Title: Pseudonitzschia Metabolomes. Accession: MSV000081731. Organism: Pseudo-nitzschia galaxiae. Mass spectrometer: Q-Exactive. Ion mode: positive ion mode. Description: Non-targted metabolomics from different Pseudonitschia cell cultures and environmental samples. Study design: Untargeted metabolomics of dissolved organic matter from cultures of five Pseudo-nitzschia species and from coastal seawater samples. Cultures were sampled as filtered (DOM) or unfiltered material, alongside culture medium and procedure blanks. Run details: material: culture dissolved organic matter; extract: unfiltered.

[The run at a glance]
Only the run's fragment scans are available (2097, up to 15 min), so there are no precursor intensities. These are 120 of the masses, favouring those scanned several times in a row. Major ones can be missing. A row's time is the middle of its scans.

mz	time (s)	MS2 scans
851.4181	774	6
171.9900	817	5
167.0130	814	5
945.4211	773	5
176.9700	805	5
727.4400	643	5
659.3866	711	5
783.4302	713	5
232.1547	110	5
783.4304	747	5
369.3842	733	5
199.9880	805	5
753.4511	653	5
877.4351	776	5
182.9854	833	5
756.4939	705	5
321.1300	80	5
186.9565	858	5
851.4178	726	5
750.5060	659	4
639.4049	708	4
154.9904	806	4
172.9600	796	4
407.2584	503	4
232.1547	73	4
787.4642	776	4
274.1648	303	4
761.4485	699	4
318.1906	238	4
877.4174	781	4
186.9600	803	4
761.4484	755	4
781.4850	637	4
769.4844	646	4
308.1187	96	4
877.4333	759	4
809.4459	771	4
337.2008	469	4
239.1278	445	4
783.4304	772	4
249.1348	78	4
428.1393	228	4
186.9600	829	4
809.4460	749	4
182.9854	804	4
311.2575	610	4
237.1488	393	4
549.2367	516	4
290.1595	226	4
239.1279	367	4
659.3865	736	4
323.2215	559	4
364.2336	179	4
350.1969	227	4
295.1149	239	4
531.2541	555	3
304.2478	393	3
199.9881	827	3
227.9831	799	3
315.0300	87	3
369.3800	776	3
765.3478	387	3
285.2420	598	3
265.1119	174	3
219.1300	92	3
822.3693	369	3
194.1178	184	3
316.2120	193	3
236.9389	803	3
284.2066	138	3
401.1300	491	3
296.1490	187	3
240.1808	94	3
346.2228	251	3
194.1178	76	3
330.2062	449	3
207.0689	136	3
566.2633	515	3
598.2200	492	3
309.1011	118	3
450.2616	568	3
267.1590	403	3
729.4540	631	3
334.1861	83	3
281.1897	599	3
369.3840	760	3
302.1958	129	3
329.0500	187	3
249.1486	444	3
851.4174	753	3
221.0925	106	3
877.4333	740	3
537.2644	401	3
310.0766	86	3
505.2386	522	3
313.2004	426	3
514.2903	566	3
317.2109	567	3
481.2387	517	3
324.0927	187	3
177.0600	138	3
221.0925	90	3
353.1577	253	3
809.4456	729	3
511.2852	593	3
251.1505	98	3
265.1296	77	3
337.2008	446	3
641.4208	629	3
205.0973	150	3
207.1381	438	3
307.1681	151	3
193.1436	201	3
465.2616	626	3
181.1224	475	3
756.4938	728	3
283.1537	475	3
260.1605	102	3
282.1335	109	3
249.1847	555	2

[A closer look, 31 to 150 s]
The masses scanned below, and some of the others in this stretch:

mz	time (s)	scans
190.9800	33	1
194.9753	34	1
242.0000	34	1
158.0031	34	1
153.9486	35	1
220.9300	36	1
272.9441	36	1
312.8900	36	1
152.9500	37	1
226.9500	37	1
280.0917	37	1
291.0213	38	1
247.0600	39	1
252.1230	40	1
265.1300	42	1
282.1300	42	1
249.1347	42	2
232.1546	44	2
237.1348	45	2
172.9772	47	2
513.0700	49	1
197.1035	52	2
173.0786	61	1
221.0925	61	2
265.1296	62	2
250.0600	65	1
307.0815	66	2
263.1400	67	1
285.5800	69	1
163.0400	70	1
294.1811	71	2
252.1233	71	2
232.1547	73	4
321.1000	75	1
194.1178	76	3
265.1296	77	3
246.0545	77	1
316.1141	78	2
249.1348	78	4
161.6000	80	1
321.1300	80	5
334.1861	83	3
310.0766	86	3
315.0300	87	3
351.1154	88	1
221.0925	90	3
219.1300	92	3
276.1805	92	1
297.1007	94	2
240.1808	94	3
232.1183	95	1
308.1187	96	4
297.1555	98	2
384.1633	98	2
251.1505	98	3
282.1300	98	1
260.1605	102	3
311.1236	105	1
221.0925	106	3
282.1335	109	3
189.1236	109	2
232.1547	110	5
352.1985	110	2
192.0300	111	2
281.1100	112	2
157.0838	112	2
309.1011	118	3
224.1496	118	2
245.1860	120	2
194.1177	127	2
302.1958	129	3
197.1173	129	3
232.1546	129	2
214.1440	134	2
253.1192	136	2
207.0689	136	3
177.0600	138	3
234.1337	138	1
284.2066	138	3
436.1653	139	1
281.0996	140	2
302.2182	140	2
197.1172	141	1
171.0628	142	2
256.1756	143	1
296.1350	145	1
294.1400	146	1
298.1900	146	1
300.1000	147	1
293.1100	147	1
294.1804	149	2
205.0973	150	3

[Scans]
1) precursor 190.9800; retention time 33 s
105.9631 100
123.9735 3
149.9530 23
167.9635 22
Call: Likely inorganic or metal-containing ion.

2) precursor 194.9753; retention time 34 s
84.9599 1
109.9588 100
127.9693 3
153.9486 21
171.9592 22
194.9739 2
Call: Likely inorganic or metal-containing ion.

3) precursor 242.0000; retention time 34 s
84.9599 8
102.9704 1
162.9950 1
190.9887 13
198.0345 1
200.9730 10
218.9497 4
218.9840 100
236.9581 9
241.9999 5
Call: Likely inorganic or metal-containing ion.

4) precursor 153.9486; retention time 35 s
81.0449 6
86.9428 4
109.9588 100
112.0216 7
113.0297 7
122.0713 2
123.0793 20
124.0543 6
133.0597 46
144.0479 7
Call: Mass differences fit CO2 to 109.9588. Formula: undetermined. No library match.

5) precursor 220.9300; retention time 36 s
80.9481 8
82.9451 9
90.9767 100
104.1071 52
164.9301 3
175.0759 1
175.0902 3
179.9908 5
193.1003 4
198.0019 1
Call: Likely inorganic or metal-containing ion. A better scan would help confirm this.

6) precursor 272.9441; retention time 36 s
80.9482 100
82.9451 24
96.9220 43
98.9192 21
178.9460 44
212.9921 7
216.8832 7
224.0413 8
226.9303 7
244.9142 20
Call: Likely inorganic or metal-containing ion.

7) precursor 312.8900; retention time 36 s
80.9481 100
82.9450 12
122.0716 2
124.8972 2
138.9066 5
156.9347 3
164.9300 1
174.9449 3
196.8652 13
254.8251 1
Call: Likely inorganic or metal-containing ion.

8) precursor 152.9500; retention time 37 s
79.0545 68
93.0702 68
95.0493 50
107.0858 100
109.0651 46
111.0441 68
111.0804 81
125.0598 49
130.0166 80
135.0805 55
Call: Formula: undetermined. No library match.

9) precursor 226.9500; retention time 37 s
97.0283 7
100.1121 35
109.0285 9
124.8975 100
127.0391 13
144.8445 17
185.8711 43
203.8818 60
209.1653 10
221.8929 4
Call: Likely salt cluster ion.

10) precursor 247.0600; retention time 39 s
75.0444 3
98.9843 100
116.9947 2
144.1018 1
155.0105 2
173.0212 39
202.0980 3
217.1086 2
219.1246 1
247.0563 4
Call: Tentative composition C6H16O8P+.
Peak assignments: 247.0563 = C6H16O8P+ precursor | 173.0212 = C3H10O6P+ (C3H6O2 lost) | 98.9843 = H4O4P+
Possible structures for C6H15O8P [M+H]+ (probability): bis(1,3-dihydroxypropan-2-yl) hydrogen phosphate, O=P(O)(OC(CO)CO)OC(CO)CO: 0.18 | glycero-3-phospho-(1'-glycerol), O=P(O)(OCC(O)CO)OCC(O)CO: 0.13 | O=P(O)(OCC(O)CO)OC(CO)CO: 0.05 | not listed: 0.64

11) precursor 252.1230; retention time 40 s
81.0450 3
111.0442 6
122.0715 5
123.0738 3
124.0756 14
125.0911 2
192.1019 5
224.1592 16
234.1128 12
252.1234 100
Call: C13H18NO4+; most likely C13H17NO4 as [M+H]+. No structure assigned.
Peak assignments: 252.1234 = C13H18NO4+ precursor | 234.1128 = C13H16NO3+ (H2O lost) | 192.1019 = C11H14NO2+ (C2H4O2 lost) | 124.0756 = C7H10NO+ | 111.0442 = C6H7O2+

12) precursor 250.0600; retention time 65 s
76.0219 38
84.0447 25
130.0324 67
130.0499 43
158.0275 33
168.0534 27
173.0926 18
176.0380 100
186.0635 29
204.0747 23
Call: Small ions: 173.0926 C7H13N2O3+, 130.0499 C5H8NO3+, 84.0447 C4H6NO+. Possible markers: 84.0447 (glutamate or glutamine fragment). Formula: undetermined. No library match.

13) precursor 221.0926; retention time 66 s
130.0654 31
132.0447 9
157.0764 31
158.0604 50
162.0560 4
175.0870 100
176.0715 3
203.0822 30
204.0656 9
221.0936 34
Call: [M+H]+ of C11H12N2O3; best candidate, uncertain: Oxindolylalanine, NC(CC1C(=O)Nc2ccccc21)C(=O)O. Likely class: Indoles and derivatives.
Peak assignments: 221.0936 = C11H13N2O3+ precursor | 204.0656 = C11H10NO3+ (NH3 lost) | 203.0822 = C11H11N2O2+ (H2O lost) | 175.0870 = C10H11N2O+ (CH2O2 lost) | 158.0604 = C10H8NO+ (CH5NO2 lost) | 157.0764 = C10H9N2+ (CH2O2 + H2O lost) | 132.0447 = C8H6NO+ (C3H7NO2 lost) | 130.0654 = C9H8N+ (C2H5NO3 lost)
Possible structures for C11H12N2O3 [M+H]+ (probability): Oxindolylalanine, NC(CC1C(=O)Nc2ccccc21)C(=O)O: 0.63 | O=C(O)C1CC2c3ccccc3NOC2N1: 0.04 | 2-(3-amino-2-oxo-3,4-dihydro-1H-quinolin-4-yl)acetic acid, NC1C(=O)Nc2ccccc2C1CC(=O)O: 0.04 | O=C(O)C1CC2(O)c3ccccc3NC2N1: 0.03 | not listed: 0.26

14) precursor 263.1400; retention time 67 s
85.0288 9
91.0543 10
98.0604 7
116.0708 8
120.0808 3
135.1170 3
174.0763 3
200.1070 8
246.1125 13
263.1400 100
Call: Mass differences fit NH3 to 246.1125. Formula candidates: C14H19N2O3+, score 0.81. If C14H19N2O3+: assigned ions: 246.1125 C14H16NO3+, 200.1070 C13H14NO+, 135.1170 C10H15+, 120.0808 C8H10N+, 116.0708 C5H10NO2+, 98.0604 C5H8NO+, 91.0543 C7H7+, 85.0288 C4H5O2+. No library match.

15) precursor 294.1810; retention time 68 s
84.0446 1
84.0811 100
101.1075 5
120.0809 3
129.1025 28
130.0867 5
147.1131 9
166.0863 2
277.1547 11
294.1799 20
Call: Tentatively Lysylphenylalanine, NCCCCC(N)C(=O)NC(Cc1ccccc1)C(=O)O or a related isomer (C15H23N3O3, [M+H]+). Likely class: Carboxylic acids and derivatives.
Peak assignments: 294.1799 = C15H24N3O3+ precursor | 277.1547 = C15H21N2O3+ (NH3 lost) | 147.1131 = C6H15N2O2+ | 130.0867 = C6H12NO2+ | 129.1025 = C6H13N2O+ | 101.1075 = C5H13N2+ | 84.0811 = C5H10N+

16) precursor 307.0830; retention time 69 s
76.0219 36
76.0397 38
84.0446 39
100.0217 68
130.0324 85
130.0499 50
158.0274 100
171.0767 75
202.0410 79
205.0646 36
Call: Small ions: 84.0446 C4H6NO+, 76.0397 C2H6NO2+. Possible markers: 84.0446 (glutamate or glutamine fragment). Formula: undetermined. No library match.

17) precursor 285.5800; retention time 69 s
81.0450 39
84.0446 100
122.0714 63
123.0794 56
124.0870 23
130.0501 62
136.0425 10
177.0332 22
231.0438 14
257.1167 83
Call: Small ions: 84.0446 C4H6NO+, 81.0450 C4H5N2+. Possible markers: 84.0446 (glutamate or glutamine fragment). Formula: undetermined. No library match.

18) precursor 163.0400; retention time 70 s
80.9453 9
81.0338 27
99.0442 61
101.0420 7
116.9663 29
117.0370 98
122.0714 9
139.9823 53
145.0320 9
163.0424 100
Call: C6H11O3S+; most likely C6H10O3S as [M+H]+. No structure assigned.
Peak assignments: 163.0424 = C6H11O3S+ precursor | 145.0320 = C6H9O2S+ (H2O lost) | 117.0370 = C5H9OS+ (CH2O2 lost) | 101.0420 = C5H9S+ (CH2O3 lost) | 99.0442 = C5H7O2+ (CH4OS lost) | 81.0338 = C5H5O+

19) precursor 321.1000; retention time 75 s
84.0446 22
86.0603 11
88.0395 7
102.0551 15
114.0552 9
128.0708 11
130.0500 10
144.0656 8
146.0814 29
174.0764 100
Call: Small ions: 130.0500 C5H8NO3+, 128.0708 C6H10NO2+, 114.0552 C5H8NO2+, 102.0551 C4H8NO2+, 88.0395 C3H6NO2+, 86.0603 C4H8NO+, 84.0446 C4H6NO+. Possible markers: 84.0446 (glutamate or glutamine fragment). Formula candidates: C14H14FN4O4+, score 0.22. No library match.

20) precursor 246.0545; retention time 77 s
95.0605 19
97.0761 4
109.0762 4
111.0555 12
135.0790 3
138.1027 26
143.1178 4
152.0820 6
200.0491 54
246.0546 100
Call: Tentative composition C8H12N3O4S+. A better scan would help confirm this.
Peak assignments: 246.0546 = C8H12N3O4S+ precursor | 200.0491 = C7H10N3O2S+ (CH2O2 lost) | 152.0820 = C7H10N3O+ (CH2O3S lost) | 138.1027 = C7H12N3+ | 111.0555 = C5H7N2O+ | 109.0762 = C6H9N2+ | 97.0761 = C5H9N2+ | 95.0605 = C5H7N2+

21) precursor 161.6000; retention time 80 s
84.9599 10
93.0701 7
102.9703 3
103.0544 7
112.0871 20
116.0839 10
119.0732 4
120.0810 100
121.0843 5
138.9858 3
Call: Formula: undetermined. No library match.

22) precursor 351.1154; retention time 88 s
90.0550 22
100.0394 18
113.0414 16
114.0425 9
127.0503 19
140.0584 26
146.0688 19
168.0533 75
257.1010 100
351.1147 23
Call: Small ions: 127.0503 C5H7N2O2+, 100.0394 C4H6NO2+, 90.0550 C3H8NO2+. Formula: undetermined. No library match.

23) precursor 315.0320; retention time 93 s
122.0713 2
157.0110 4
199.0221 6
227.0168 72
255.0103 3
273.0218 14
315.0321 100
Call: Mass differences fit C2H2O to 273.0218. Formula candidates: C16H11O5S+, score 0.31. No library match.

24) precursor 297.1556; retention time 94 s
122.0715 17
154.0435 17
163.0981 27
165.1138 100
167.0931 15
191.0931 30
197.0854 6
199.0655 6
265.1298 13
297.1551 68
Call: Mass differences fit CH4O to 265.1298, C5H8O4 to 165.1138. Small ions: 167.0931 C7H11N4O+, 165.1138 C8H13N4+, 163.0981 C8H11N4+, 122.0715 C6H8N3+. Formula candidates: C13H21N4O4+, score 0.40. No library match.

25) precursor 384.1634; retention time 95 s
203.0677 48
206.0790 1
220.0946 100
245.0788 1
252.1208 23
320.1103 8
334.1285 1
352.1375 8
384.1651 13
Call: Tentative composition C16H27NNaO8+. This ion alone may not settle the call.
Peak assignments: 384.1651 = C16H27NNaO8+ precursor | 352.1375 = C15H23NNaO7+ (CH4O lost) | 252.1208 = C11H19NNaO4+ | 220.0946 = C10H15NNaO3+ | 203.0677 = C10H12NaO3+

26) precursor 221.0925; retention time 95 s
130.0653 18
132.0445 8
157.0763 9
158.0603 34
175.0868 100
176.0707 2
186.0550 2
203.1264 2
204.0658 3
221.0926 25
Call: [M+H]+ of C11H12N2O3; best candidate, uncertain: Oxindolylalanine, NC(CC1C(=O)Nc2ccccc21)C(=O)O. Likely class: Indoles and derivatives.
Peak assignments: 221.0926 = C11H13N2O3+ precursor | 175.0868 = C10H11N2O+ (CH2O2 lost) | 158.0603 = C10H8NO+ (CH5NO2 lost) | 157.0763 = C10H9N2+ (CH2O2 + H2O lost) | 132.0445 = C8H6NO+ (C3H7NO2 lost) | 130.0653 = C9H8N+ (C2H5NO3 lost)
Possible structures for C11H12N2O3 [M+H]+ (probability): Oxindolylalanine, NC(CC1C(=O)Nc2ccccc21)C(=O)O: 0.64 | O=C(O)C1CC2c3ccccc3NOC2N1: 0.04 | 2-(3-amino-2-oxo-3,4-dihydro-1H-quinolin-4-yl)acetic acid, NC1C(=O)Nc2ccccc2C1CC(=O)O: 0.04 | O=C(O)C1CC2(O)c3ccccc3NC2N1: 0.03 | not listed: 0.25

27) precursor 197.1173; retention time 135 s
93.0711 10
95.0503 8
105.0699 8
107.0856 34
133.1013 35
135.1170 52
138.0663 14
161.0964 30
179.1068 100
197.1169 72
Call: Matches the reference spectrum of Loliolide. Formula C11H16O3, ion [M+H]+, structure CC1(C)CC(O)CC2(C)OC(=O)C=C12. Compound class: Benzofurans.
Peak assignments: 197.1169 = C11H17O3+ precursor | 179.1068 = C11H15O2+ (H2O lost) | 161.0964 = C11H13O+ (2 H2O lost) | 135.1170 = C10H15+ (CH2O3 lost) | 133.1013 = C10H13+ (CH2O2 + H2O lost) | 107.0856 = C8H11+ (C3H6O3 lost) | 105.0699 = C8H9+ (C3H8O3 lost)

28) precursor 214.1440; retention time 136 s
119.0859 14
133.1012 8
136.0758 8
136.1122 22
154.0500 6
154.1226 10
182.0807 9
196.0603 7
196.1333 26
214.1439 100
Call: The ion is C11H20NO3+.
Peak assignments: 214.1439 = C11H20NO3+ precursor | 196.1333 = C11H18NO2+ (H2O lost) | 154.1226 = C9H16NO+ (C2H4O2 lost) | 136.1122 = C9H14N+ (C2H6O3 lost) | 136.0758 = C8H10NO+ | 133.1012 = C10H13+ | 119.0859 = C9H11+

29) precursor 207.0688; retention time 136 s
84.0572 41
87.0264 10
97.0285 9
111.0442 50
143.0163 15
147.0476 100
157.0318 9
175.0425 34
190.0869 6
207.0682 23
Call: The ion is C8H15O4S+.
Peak assignments: 207.0682 = C8H15O4S+ precursor | 175.0425 = C7H11O3S+ (CH4O lost) | 157.0318 = C7H9O2S+ | 147.0476 = C6H11O2S+ (C2H4O2 lost) | 143.0163 = C6H7O2S+ | 111.0442 = C6H7O2+ | 97.0285 = C5H5O2+ | 87.0264 = C4H7S+

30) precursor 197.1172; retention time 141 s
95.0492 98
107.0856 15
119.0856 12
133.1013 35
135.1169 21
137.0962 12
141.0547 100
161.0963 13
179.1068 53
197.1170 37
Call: The ion is C11H17O3+.
Peak assignments: 197.1170 = C11H17O3+ precursor | 179.1068 = C11H15O2+ (H2O lost) | 161.0963 = C11H13O+ (2 H2O lost) | 141.0547 = C7H9O3+ (C4H8 lost) | 137.0962 = C9H13O+ (C2H4O2 lost) | 135.1169 = C10H15+ (CH2O3 lost) | 133.1013 = C10H13+ (CH2O2 + H2O lost) | 119.0856 = C9H11+ (C2H6O3 lost) | 107.0856 = C8H11+ (C3H6O3 lost) | 95.0492 = C6H7O+

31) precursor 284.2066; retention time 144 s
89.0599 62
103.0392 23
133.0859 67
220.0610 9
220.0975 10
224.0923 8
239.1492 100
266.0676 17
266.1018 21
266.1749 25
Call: C12H30NO6+; most likely C12H26O6 as [M+NH4]+. No structure assigned. Likely class: Organooxygen compounds.
Peak assignments: 239.1492 = C10H23O6+ (C2H7N lost) | 133.0859 = C6H13O3+ | 103.0392 = C4H7O3+ | 89.0599 = C4H9O2+
Possible structures for C12H26O6 [M+NH4]+ (probability): 3,6,9,12,15-Pentaoxaheptadecan-1-ol, CCOCCOCCOCCOCCOCCO: 0.41 | not listed: 0.59

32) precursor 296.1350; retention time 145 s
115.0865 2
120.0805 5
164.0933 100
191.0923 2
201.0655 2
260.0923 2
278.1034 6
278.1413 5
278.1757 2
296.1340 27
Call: C12H18N5O4+; most likely C12H17N5O4 as [M+H]+. No structure assigned. Likely class: Purine nucleosides.
Peak assignments: 296.1340 = C12H18N5O4+ precursor | 164.0933 = C7H10N5+ | 120.0805 = C8H10N+
Possible structures for C12H17N5O4 [M+H]+ (probability): N6,N6-Dimethyladenosine, CN(C)c1ncnc2c1ncn2C1OC(CO)C(O)C1O: 0.11 | n6-ethyladenosine, CCNc1ncnc2c1ncn2C1OC(CO)C(O)C1O: 0.07 | not listed: 0.82

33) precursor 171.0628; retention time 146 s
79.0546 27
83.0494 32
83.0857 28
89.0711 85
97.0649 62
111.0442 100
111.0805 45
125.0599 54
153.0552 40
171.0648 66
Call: Small ions: 89.0711 C3H9N2O+. Formula: undetermined. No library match.

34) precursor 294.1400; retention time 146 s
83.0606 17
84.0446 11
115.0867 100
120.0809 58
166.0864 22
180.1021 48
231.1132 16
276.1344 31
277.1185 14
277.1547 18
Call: Small ions: 115.0867 C5H11N2O+, 84.0446 C4H6NO+, 83.0606 C4H7N2+. Formula: undetermined. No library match.

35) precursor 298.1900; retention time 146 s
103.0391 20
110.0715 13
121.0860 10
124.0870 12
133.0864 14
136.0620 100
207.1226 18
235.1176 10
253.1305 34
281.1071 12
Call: Small ions: 133.0864 C6H13O3+, 124.0870 C6H10N3+, 121.0860 C5H13O3+, 110.0715 C5H8N3+. Formula: undetermined. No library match.

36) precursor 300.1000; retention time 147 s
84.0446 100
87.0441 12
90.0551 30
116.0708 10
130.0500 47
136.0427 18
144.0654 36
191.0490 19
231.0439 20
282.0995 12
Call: Small ions: 144.0654 C6H10NO3+, 130.0500 C5H8NO3+, 116.0708 C5H10NO2+, 90.0551 C3H8NO2+, 87.0441 C4H7O2+, 84.0446 C4H6NO+. Possible markers: 84.0446 (glutamate or glutamine fragment). Formula: undetermined. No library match.

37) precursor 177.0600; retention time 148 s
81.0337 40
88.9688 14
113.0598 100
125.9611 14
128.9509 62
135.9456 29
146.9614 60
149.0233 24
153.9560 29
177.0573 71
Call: Small ions: 113.0598 C6H9O2+. Formula: undetermined. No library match.

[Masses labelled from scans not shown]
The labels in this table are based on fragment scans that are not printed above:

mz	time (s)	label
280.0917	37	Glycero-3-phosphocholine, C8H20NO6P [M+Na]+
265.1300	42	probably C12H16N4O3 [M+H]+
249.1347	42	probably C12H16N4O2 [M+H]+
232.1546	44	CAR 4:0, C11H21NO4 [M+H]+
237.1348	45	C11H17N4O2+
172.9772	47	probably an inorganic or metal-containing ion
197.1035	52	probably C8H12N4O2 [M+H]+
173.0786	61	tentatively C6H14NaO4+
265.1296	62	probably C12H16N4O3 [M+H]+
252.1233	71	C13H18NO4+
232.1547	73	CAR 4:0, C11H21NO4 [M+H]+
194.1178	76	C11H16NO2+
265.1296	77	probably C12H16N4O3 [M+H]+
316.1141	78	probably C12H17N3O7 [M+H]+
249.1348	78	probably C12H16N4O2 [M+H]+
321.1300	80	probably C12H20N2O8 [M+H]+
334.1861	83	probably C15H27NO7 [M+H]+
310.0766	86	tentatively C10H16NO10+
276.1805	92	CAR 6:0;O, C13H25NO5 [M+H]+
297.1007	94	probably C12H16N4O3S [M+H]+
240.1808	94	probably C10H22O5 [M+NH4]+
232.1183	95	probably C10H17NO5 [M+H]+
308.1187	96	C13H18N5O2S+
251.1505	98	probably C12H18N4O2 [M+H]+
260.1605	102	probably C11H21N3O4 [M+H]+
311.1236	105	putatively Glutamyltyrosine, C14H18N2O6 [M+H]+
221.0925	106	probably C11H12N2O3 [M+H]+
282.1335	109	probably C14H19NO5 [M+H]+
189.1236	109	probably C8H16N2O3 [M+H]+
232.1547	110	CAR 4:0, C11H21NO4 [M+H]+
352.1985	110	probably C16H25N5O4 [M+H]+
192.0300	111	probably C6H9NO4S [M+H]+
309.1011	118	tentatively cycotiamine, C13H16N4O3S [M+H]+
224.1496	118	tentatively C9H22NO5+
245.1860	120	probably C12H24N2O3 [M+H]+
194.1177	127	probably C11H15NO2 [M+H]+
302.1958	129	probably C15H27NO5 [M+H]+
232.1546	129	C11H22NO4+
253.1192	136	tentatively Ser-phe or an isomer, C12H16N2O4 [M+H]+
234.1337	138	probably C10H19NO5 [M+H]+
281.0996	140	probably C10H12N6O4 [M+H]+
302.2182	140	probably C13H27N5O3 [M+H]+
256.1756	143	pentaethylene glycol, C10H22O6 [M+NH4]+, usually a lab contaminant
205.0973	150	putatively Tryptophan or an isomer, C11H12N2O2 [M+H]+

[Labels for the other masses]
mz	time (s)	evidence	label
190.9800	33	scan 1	probably an inorganic or metal-containing ion
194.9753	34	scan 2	probably an inorganic or metal-containing ion
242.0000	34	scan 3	probably an inorganic or metal-containing ion
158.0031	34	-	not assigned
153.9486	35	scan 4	not assigned
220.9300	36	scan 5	probably an inorganic or metal-containing ion
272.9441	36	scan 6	probably an inorganic or metal-containing ion
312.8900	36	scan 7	probably an inorganic or metal-containing ion
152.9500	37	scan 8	not assigned
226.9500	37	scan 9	probably a salt cluster ion
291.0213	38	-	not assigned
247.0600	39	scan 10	tentatively C6H16O8P+
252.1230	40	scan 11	probably C13H17NO4 [M+H]+
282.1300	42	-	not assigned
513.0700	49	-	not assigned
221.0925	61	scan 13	tentatively Oxindolylalanine, C11H12N2O3 [M+H]+
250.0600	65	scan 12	not assigned
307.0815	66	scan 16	not assigned
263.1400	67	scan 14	not assigned
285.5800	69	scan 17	not assigned
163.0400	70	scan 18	probably C6H10O3S [M+H]+
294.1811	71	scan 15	tentatively Lysylphenylalanine or an isomer, C15H23N3O3 [M+H]+
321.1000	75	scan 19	not assigned
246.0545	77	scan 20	tentatively C8H12N3O4S+
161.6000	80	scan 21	not assigned
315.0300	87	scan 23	not assigned
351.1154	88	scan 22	not assigned
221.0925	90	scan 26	tentatively Oxindolylalanine, C11H12N2O3 [M+H]+
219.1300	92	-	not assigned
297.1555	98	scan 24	not assigned
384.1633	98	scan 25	tentatively C16H27NNaO8+
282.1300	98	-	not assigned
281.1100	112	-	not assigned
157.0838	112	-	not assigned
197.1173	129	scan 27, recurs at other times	putatively Loliolide, C11H16O3 [M+H]+ (perhaps background, or a peak's tail)
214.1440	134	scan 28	C11H20NO3+
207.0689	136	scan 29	C8H15O4S+
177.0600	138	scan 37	not assigned
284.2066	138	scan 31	probably C12H26O6 [M+NH4]+, in a PEG-type series, so probably a contaminant
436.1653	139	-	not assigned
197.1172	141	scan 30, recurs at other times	C11H17O3+ (perhaps background, or a peak's tail)
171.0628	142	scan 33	not assigned
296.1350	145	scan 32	probably C12H17N5O4 [M+H]+
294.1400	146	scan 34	not assigned
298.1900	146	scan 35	not assigned
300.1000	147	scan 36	not assigned
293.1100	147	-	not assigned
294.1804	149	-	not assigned